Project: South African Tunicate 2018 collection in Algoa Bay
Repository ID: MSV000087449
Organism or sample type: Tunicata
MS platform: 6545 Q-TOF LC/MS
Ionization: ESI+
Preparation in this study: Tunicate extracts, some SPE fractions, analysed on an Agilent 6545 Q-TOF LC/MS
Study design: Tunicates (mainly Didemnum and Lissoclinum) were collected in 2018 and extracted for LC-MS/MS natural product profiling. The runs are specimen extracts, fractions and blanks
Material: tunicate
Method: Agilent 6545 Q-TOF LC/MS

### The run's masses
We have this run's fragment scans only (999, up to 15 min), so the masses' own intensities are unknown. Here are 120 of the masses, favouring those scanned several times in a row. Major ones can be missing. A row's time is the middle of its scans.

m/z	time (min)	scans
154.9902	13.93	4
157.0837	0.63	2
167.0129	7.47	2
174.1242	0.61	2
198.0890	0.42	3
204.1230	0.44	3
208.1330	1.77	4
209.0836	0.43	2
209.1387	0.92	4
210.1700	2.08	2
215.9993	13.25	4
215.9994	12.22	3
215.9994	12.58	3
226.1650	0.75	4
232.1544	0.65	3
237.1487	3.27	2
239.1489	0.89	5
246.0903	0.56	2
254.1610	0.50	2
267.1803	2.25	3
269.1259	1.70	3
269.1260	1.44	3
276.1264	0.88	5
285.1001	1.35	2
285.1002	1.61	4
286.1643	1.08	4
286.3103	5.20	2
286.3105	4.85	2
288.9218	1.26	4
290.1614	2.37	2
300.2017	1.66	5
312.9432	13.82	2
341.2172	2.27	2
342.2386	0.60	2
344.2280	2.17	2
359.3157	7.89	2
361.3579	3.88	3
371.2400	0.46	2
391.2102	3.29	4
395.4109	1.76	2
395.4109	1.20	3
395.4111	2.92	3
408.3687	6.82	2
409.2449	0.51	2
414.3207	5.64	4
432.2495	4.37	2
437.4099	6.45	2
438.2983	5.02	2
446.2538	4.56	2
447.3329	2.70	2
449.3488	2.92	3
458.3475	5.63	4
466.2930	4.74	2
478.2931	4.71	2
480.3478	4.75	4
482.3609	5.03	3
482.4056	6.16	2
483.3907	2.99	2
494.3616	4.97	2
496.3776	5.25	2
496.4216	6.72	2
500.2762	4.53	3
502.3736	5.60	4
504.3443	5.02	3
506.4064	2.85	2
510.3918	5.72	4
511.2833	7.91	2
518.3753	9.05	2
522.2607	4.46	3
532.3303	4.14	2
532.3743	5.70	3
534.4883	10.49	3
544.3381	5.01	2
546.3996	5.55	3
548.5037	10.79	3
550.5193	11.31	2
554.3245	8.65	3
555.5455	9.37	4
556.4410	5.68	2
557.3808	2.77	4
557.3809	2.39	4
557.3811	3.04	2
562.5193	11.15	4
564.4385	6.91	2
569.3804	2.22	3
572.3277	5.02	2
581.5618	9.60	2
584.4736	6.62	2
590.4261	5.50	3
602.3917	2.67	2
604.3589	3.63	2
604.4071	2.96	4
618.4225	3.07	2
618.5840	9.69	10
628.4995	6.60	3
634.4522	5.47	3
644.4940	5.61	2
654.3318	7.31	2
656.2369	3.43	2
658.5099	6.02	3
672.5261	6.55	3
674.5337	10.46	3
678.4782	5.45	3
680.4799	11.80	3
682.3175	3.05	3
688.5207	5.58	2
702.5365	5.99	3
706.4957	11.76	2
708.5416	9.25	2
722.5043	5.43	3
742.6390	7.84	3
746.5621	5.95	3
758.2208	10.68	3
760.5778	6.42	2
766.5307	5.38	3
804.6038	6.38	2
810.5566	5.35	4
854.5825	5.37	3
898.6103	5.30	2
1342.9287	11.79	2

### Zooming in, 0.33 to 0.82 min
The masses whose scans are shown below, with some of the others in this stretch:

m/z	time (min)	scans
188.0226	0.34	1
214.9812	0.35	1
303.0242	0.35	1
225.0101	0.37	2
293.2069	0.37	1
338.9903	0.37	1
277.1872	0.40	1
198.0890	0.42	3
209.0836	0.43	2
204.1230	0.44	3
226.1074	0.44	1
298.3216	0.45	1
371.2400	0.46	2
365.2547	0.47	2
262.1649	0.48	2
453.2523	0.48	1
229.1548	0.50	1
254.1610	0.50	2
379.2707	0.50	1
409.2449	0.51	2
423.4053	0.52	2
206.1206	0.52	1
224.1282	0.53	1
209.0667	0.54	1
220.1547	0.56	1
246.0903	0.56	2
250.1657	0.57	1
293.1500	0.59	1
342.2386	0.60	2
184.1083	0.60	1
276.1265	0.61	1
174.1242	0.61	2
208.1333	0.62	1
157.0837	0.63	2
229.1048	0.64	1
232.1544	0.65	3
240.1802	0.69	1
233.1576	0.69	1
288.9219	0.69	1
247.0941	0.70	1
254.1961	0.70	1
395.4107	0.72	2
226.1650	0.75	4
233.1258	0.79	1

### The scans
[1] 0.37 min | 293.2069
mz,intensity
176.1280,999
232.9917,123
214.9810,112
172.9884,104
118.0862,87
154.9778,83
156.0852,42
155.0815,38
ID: Fragments with one fitting formula: 118.0862 C5H12NO2+. Tentative formulas, best first: C13H29N2O5+ 0.24.

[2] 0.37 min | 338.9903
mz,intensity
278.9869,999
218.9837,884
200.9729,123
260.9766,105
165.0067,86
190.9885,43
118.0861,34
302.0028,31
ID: Likely inorganic or metal-containing ion.

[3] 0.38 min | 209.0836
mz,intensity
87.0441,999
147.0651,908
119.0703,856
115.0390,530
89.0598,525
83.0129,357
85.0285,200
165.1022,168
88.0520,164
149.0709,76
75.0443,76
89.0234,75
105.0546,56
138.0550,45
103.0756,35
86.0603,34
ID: Fragments with one fitting formula: 147.0651 C6H11O4+, 119.0703 C5H11O3+, 105.0546 C4H9O3+, 89.0598 C4H9O2+, 89.0234 C3H5O3+, 87.0441 C4H7O2+, 75.0443 C3H7O2+. Often a marker: 89.0598 (polyethylene glycol unit); isomers are possible. Tentative formulas, best first: C8H17O4S+ 0.42.

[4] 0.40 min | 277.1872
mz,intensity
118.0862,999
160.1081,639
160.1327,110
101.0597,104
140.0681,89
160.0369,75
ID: Tentative formulas, best first: C11H25N4O4+ 0.55. If right, neutral C11H24N4O4, [M+H]+. Under C11H25N4O4+: peaks explained: 160.1327 C8H18NO2+, 160.1081 C6H14N3O2+, 118.0862 C5H12NO2+, 101.0597 C5H9O2+.

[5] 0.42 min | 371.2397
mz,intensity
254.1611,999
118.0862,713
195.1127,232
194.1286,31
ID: Fragments with one fitting formula: 118.0862 C5H12NO2+.

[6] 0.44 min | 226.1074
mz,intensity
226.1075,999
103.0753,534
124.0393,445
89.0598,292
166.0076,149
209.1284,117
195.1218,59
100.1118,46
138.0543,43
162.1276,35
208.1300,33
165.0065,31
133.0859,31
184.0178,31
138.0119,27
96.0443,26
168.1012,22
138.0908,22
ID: Tentative composition C11H16NO4+.
Fragment ions:
m/z 226.1075 C11H16NO4+ precursor
m/z 168.1012 C9H14NO2+ (C2H2O2 lost)
m/z 138.0908 C8H12NO+ (C3H4O3 lost)
m/z 138.0543 C7H8NO2+ (C4H8O2 lost)
m/z 133.0859 C6H13O3+ (C5H3NO lost)
m/z 124.0393 C6H6NO2+ (C5H10O2 lost)
m/z 103.0753 C5H11O2+ (C6H5NO2 lost)
m/z 96.0443 C5H6NO+ (C6H10O3 lost)
m/z 89.0598 C4H9O2+ (C7H7NO2 lost)

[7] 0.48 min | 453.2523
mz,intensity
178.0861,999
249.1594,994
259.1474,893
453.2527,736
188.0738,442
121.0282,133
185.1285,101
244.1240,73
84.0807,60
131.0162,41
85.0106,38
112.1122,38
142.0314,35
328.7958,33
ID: Ion C22H37N4O4S+, likely [M+H]+ of C22H36N4O4S; structure open.
Fragment ions:
m/z 453.2527 C22H37N4O4S+ precursor
m/z 249.1594 C14H21N2O2+
m/z 188.0738 C8H14NO2S+
m/z 185.1285 C9H17N2O2+
m/z 178.0861 C10H12NO2+
m/z 131.0162 C5H7O2S+
m/z 121.0282 C7H5O2+
m/z 84.0807 C5H10N+

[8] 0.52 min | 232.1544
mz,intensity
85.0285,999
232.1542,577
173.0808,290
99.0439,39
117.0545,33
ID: acylcarnitine; CAR 4:0; C11H21NO4; [M+H]+. Branching and the place of the chain on the backbone are not determined.
Fragment ions:
m/z 232.1542 C11H22NO4+ precursor
m/z 173.0808 C8H13O4+ (C3H9N lost)
m/z 85.0285 C4H5O2+ (C7H17NO2 lost)

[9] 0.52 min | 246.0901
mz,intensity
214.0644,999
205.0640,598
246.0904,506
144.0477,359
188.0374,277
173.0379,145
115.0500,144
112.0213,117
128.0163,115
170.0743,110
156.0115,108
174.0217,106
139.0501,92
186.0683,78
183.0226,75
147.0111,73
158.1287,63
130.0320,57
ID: Tentative composition C9H16N3O3S+.
Fragment ions:
m/z 246.0904 C9H16N3O3S+ precursor
m/z 214.0644 C8H12N3O2S+ (CH4O lost)
m/z 205.0640 C7H13N2O3S+ (C2H3N lost)
m/z 188.0374 C7H10NO3S+ (C2H6N2 lost)
m/z 183.0226 C7H7N2O2S+
m/z 174.0217 C6H8NO3S+ (C3H8N2 lost)
m/z 173.0379 C6H9N2O2S+ (C3H7NO lost)
m/z 170.0743 C7H12N3S+ (C2H4O3 lost)
m/z 158.1287 C7H16N3O+ (C2O2S lost)
m/z 156.0115 C6H6NO2S+ (C3H10N2O lost)
m/z 147.0111 C5H7O3S+ (C4H9N3 lost)
m/z 144.0477 C6H10NOS+ (C3H6N2O2 lost)
m/z 139.0501 C6H7N2O2+ (C3H9NOS lost)
m/z 130.0320 C5H8NOS+ (C4H8N2O2 lost)
m/z 128.0163 C5H6NOS+ (C4H10N2O2 lost)
m/z 115.0500 C4H7N2O2+ (C5H9NOS lost)
m/z 112.0213 C5H6NS+ (C4H10N2O3 lost)

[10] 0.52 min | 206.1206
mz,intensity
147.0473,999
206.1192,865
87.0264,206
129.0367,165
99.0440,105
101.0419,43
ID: Mass differences fit C3H9N to 147.0473. Tentative formulas, best first: C9H20NO2S+ 0.86. If right, neutral C9H19NO2S, [M+H]+. Under C9H20NO2S+: peaks explained: 147.0473 C6H11O2S+, 129.0367 C6H9OS+, 101.0419 C5H9S+, 99.0440 C5H7O2+, 87.0264 C4H7S+.

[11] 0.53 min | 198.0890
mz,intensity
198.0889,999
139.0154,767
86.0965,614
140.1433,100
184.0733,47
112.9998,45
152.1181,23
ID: The ion is C6H17NO4P+.
Fragment ions:
m/z 198.0889 C6H17NO4P+ precursor
m/z 184.0733 C5H15NO4P+ (CH2 lost)
m/z 139.0154 C3H8O4P+ (C3H9N lost)
m/z 112.9998 CH6O4P+ (C5H11N lost)
m/z 86.0965 C5H12N+ (CH5O4P lost)

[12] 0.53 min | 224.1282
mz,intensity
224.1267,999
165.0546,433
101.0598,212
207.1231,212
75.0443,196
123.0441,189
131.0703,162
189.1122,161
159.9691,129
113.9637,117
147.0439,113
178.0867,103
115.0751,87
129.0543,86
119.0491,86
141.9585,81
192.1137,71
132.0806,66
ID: Tentative composition C12H18NO3+.
Fragment ions:
m/z 224.1267 C12H18NO3+ precursor
m/z 178.0867 C10H12NO2+ (C2H6O lost)
m/z 165.0546 C9H9O3+ (C3H9N lost)
m/z 147.0439 C9H7O2+
m/z 132.0806 C9H10N+ (C3H8O3 lost)
m/z 131.0703 C6H11O3+ (C6H7N lost)
m/z 129.0543 C6H9O3+ (C6H9N lost)
m/z 123.0441 C7H7O2+ (C5H11NO lost)
m/z 119.0491 C8H7O+ (C4H11NO2 lost)
m/z 115.0751 C6H11O2+ (C6H7NO lost)
m/z 101.0598 C5H9O2+ (C7H9NO lost)
m/z 75.0443 C3H7O2+ (C9H11NO lost)

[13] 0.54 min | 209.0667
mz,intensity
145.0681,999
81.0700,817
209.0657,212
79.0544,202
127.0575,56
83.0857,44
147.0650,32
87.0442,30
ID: Tentative composition C8H17O2S2+.
Fragment ions:
m/z 209.0657 C8H17O2S2+ precursor
m/z 145.0681 C7H13OS+ (CH4OS lost)
m/z 127.0575 C7H11S+
m/z 83.0857 C6H11+ (C2H6O2S2 lost)
m/z 81.0700 C6H9+
m/z 79.0544 C6H7+

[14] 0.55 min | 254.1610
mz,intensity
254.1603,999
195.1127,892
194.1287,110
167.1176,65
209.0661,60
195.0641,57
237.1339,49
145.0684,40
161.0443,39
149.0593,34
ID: The ion is C11H20N5O2+. Class: Carboxylic acids and derivatives.
Fragment ions:
m/z 254.1603 C11H20N5O2+ precursor
m/z 237.1339 C11H17N4O2+ (NH3 lost)
m/z 195.1127 C10H15N2O2+ (CH5N3 lost)
m/z 194.1287 C10H16N3O+ (CH4N2O lost)
m/z 167.1176 C9H15N2O+ (C2H5N3O lost)

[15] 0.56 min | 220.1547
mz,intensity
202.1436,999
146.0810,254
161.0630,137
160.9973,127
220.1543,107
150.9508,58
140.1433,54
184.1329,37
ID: Ion C10H22NO4+, likely [M+H]+ of C10H21NO4; structure open.
Structure candidates for C10H21NO4 [M+H]+, most likely first:
Miglustat, CCCCN1CC(O)C(O)C(O)C1CO, p=49%
CCCCCN1CC(O)C(O)C(O)C1O (in silico), p=4%
other, p=47%
Fragment ions:
m/z 220.1543 C10H22NO4+ precursor
m/z 202.1436 C10H20NO3+ (H2O lost)
m/z 146.0810 C6H12NO3+ (C4H10O lost)
m/z 140.1433 C9H18N+ (CH4O4 lost)

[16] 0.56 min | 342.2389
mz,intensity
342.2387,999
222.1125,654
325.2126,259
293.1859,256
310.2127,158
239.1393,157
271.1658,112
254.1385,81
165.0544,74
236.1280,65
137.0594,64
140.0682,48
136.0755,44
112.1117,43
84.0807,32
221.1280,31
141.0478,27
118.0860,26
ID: Tentative composition C17H32N3O4+.
Fragment ions:
m/z 342.2387 C17H32N3O4+ precursor
m/z 325.2126 C17H29N2O4+ (NH3 lost)
m/z 310.2127 C16H28N3O3+ (CH4O lost)
m/z 293.1859 C16H25N2O3+
m/z 271.1658 C13H23N2O4+ (C4H9N lost)
m/z 254.1385 C13H20NO4+ (C4H12N2 lost)
m/z 239.1393 C12H19N2O3+ (C5H13NO lost)
m/z 165.0544 C9H9O3+
m/z 137.0594 C8H9O2+
m/z 136.0755 C8H10NO+
m/z 112.1117 C7H14N+
m/z 84.0807 C5H10N+

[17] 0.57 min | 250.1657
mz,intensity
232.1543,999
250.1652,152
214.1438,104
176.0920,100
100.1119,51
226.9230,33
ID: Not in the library, but it fragments like *NC(C=O)C(O)C(O)C(O)CO with * = one 10:1 alkyl chain offset by -68.0626 = -C5H8. Ion C11H24NO5+, neutral C11H23NO5. The formula is firmer than the structure.
Fragment ions:
m/z 250.1652 C11H24NO5+ precursor
m/z 232.1543 C11H22NO4+ (H2O lost)
m/z 214.1438 C11H20NO3+ (2 H2O lost)
m/z 176.0920 C7H14NO4+ (C4H10O lost)
m/z 100.1119 C6H14N+ (C5H10O5 lost)

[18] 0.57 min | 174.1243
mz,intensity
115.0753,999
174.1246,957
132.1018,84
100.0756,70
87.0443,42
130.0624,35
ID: Ion C7H16N3O2+, likely [M+H]+ of C7H15N3O2; structure open.
Fragment ions:
m/z 174.1246 C7H16N3O2+ precursor
m/z 132.1018 C6H14NO2+ (CH2N2 lost)
m/z 115.0753 C6H11O2+ (CH5N3 lost)
m/z 100.0756 C5H10NO+ (C2H6N2O lost)
m/z 87.0443 C4H7O2+ (C3H9N3 lost)

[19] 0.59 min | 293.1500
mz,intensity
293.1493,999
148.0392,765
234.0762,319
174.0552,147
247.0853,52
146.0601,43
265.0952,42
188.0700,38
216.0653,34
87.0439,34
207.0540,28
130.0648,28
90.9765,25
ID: Tentative composition C15H21N2O4+.
Structure candidates, most likely first:
C[N+](C)(C)CC(O)CC(=O)Oc1ccc2c(c1)CC(=O)N2 as [M]+ (in silico), p=14%
CCCNC(c1ccc2[nH]c(=O)oc2c1)C1COCCO1 as [M+H]+, p=4%
other, p=82%
Fragment ions:
m/z 293.1493 C15H21N2O4+ precursor
m/z 234.0762 C12H12NO4+ (C3H9N lost)
m/z 216.0653 C12H10NO3+
m/z 188.0700 C11H10NO2+ (C4H11NO2 lost)
m/z 174.0552 C10H8NO2+ (C5H13NO2 lost)
m/z 148.0392 C8H6NO2+ (C7H15NO2 lost)
m/z 146.0601 C9H8NO+ (C6H13NO3 lost)
m/z 87.0439 C4H7O2+

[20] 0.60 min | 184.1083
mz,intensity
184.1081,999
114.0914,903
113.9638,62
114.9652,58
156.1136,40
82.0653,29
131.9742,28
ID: Ion C8H14N3O2+, likely [M+H]+ of C8H13N3O2; structure open.
Fragment ions:
m/z 184.1081 C8H14N3O2+ precursor
m/z 156.1136 C7H14N3O+ (CO lost)
m/z 114.0914 C6H12NO+ (C2H2N2O lost)

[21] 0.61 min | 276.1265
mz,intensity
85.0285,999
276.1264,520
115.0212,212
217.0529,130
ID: Tentative composition C12H22NO4S+.
Fragment ions:
m/z 276.1264 C12H22NO4S+ precursor
m/z 217.0529 C9H13O4S+ (C3H9N lost)
m/z 115.0212 C5H7OS+ (C7H15NO3 lost)
m/z 85.0285 C4H5O2+ (C8H17NO2S lost)

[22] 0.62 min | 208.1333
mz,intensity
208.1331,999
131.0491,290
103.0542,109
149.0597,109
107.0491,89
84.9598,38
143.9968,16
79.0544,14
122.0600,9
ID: The ion is C12H18NO2+.
Fragment ions:
m/z 208.1331 C12H18NO2+ precursor
m/z 149.0597 C9H9O2+ (C3H9N lost)
m/z 131.0491 C9H7O+
m/z 107.0491 C7H7O+ (C5H11NO lost)
m/z 103.0542 C8H7+ (C4H11NO2 lost)
m/z 79.0544 C6H7+ (C6H11NO2 lost)

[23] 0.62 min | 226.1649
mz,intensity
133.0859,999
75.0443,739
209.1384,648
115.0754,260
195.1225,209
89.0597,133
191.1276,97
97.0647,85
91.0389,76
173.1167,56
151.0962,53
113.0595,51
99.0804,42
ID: Ion C9H24NO5+, likely [M+NH4]+ of C9H20O5; structure open. Class: Glycerolipids.
Structure candidates for C9H20O5 [M+NH4]+, most likely first:
3-[2-(2-hydroxypropoxy)propoxy]propane-1,2-diol, CC(O)COC(C)COCC(O)CO, p=15%
1,3-bis(2-hydroxypropoxy)propan-2-ol, CC(O)COCC(O)COCC(C)O, p=11%
2,3-bis(2-hydroxypropoxy)propan-1-ol, CC(O)COCC(CO)OCC(C)O, p=5%
other, p=69%
Fragment ions:
m/z 209.1384 C9H21O5+ (NH3 lost)
m/z 195.1225 C8H19O5+ (CH5N lost)
m/z 191.1276 C9H19O4+ (H2O + NH3 lost)
m/z 173.1167 C9H17O3+ (2 H2O + NH3 lost)
m/z 151.0962 C6H15O4+ (C3H9NO lost)
m/z 133.0859 C6H13O3+
m/z 115.0754 C6H11O2+
m/z 113.0595 C6H9O2+
m/z 99.0804 C6H11O+
m/z 97.0647 C6H9O+
m/z 91.0389 C3H7O3+
m/z 89.0597 C4H9O2+
m/z 75.0443 C3H7O2+

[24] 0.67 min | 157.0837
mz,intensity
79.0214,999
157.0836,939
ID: Tentative composition C6H14NaO3+.

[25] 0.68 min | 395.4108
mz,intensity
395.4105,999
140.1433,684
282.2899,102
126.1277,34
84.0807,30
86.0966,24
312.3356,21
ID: Likely HALS: 61260-55-7, CC1(C)CC(NCCCCCCNC2CC(C)(C)NC(C)(C)C2)CC(C)(C)N1 (C24H50N4, [M+H]+).
Structure candidates for C24H50N4 [M+H]+, most likely first:
HALS: 61260-55-7, CC1(C)CC(NCCCCCCNC2CC(C)(C)NC(C)(C)C2)CC(C)(C)N1, p=73%
CC1NC(C)(C)CC(NCCCCCCNC2CC(C)(C)NC(C)C2C)C1C, p=5%
other, p=22%
Fragment ions:
m/z 395.4105 C24H51N4+ precursor
m/z 282.2899 C17H36N3+ (C7H15N lost)
m/z 140.1433 C9H18N+ (*C1CC(C)(C)NC(C)(C)C1)
m/z 126.1277 C8H16N+
m/z 84.0807 C5H10N+ tetrahydropyridinium (piperidine type)

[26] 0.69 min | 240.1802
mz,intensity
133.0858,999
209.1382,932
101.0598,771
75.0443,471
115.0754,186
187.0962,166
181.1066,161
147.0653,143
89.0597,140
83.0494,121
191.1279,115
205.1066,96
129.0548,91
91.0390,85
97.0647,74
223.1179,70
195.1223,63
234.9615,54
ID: Mass differences fit CH5N to 209.1382, C3H9N to 181.1066.

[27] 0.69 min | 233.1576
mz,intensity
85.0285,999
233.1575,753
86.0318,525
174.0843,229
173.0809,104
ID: The ion is C11H22NO4+. What was isolated is the M+1 isotope of that ion.

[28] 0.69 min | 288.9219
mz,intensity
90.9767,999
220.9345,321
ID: Likely inorganic or metal-containing ion.

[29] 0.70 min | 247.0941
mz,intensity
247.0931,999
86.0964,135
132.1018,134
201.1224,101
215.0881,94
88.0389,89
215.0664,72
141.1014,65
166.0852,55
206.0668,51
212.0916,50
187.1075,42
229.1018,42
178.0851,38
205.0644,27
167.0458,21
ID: Comes out with scan 23, and together they fit one molecule, C9H20O5, as [M+NH4]+ there and [M+K]+ here. From this scan alone: Fragments with one fitting formula: 132.1018 C6H14NO2+, 88.0389 C3H6NO2+, 86.0964 C5H12N+. Often a marker: 86.0964 (leucine or isoleucine immonium); isomers are possible.

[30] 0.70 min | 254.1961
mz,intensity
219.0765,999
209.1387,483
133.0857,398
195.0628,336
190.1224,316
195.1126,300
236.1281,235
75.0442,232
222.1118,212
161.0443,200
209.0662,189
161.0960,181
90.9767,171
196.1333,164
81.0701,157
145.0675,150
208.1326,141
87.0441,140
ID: Mass differences fit C2H7N to 209.1387.

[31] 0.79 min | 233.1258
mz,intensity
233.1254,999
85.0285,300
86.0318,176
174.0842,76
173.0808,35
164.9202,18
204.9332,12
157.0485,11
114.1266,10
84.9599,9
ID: Fragments with one fitting formula: 173.0808 C8H13O4+, 85.0285 C4H5O2+.

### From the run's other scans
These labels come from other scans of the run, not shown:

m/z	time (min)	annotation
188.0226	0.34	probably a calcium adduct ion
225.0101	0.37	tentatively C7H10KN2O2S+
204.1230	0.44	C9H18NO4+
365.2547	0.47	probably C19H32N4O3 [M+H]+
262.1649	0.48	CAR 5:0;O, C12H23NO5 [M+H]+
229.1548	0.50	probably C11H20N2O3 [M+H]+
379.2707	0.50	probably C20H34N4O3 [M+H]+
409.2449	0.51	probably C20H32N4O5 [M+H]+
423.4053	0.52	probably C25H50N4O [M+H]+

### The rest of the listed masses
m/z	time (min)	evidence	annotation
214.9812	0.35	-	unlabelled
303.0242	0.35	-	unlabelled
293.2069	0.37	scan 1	unlabelled
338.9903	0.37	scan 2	probably an inorganic or metal-containing ion
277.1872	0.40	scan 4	unlabelled
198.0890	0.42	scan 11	C6H17NO4P+
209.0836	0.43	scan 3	unlabelled
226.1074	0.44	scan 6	tentatively C11H16NO4+
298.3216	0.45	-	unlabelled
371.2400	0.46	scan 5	unlabelled
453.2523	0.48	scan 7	probably C22H36N4O4S [M+H]+
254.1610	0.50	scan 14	C11H20N5O2+
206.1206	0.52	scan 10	unlabelled
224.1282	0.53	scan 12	tentatively C12H18NO3+
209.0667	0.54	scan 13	tentatively C8H17O2S2+
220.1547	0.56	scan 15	probably C10H21NO4 [M+H]+
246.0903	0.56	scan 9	tentatively C9H16N3O3S+
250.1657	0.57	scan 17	C11H24NO5+
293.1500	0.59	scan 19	tentatively C15H21N2O4+
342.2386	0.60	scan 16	tentatively C17H32N3O4+
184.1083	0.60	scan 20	probably C8H13N3O2 [M+H]+
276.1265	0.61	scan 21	tentatively C12H22NO4S+
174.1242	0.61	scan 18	probably C7H15N3O2 [M+H]+
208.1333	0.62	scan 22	C12H18NO2+
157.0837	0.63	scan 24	tentatively C6H14NaO3+
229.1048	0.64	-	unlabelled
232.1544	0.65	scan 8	CAR 4:0, C11H21NO4 [M+H]+
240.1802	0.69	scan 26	unlabelled
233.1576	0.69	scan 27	perhaps an isotope peak of C11H22NO4+
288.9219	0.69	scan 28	probably an inorganic or metal-containing ion
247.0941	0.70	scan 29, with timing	probably [M+K]+ of the molecule that gives 226.1650 (C9H20O5)
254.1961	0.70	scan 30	unlabelled
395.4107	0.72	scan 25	likely HALS: 61260-55-7, C24H50N4 [M+H]+, usually a lab contaminant
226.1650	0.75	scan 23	probably C9H20O5 [M+NH4]+
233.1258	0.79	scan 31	unlabelled

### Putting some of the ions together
- At 0.75 min, 2 masses probably come from one molecule, C9H20O5: 226.1650 [M+NH4]+ and 247.0941 [M+K]+.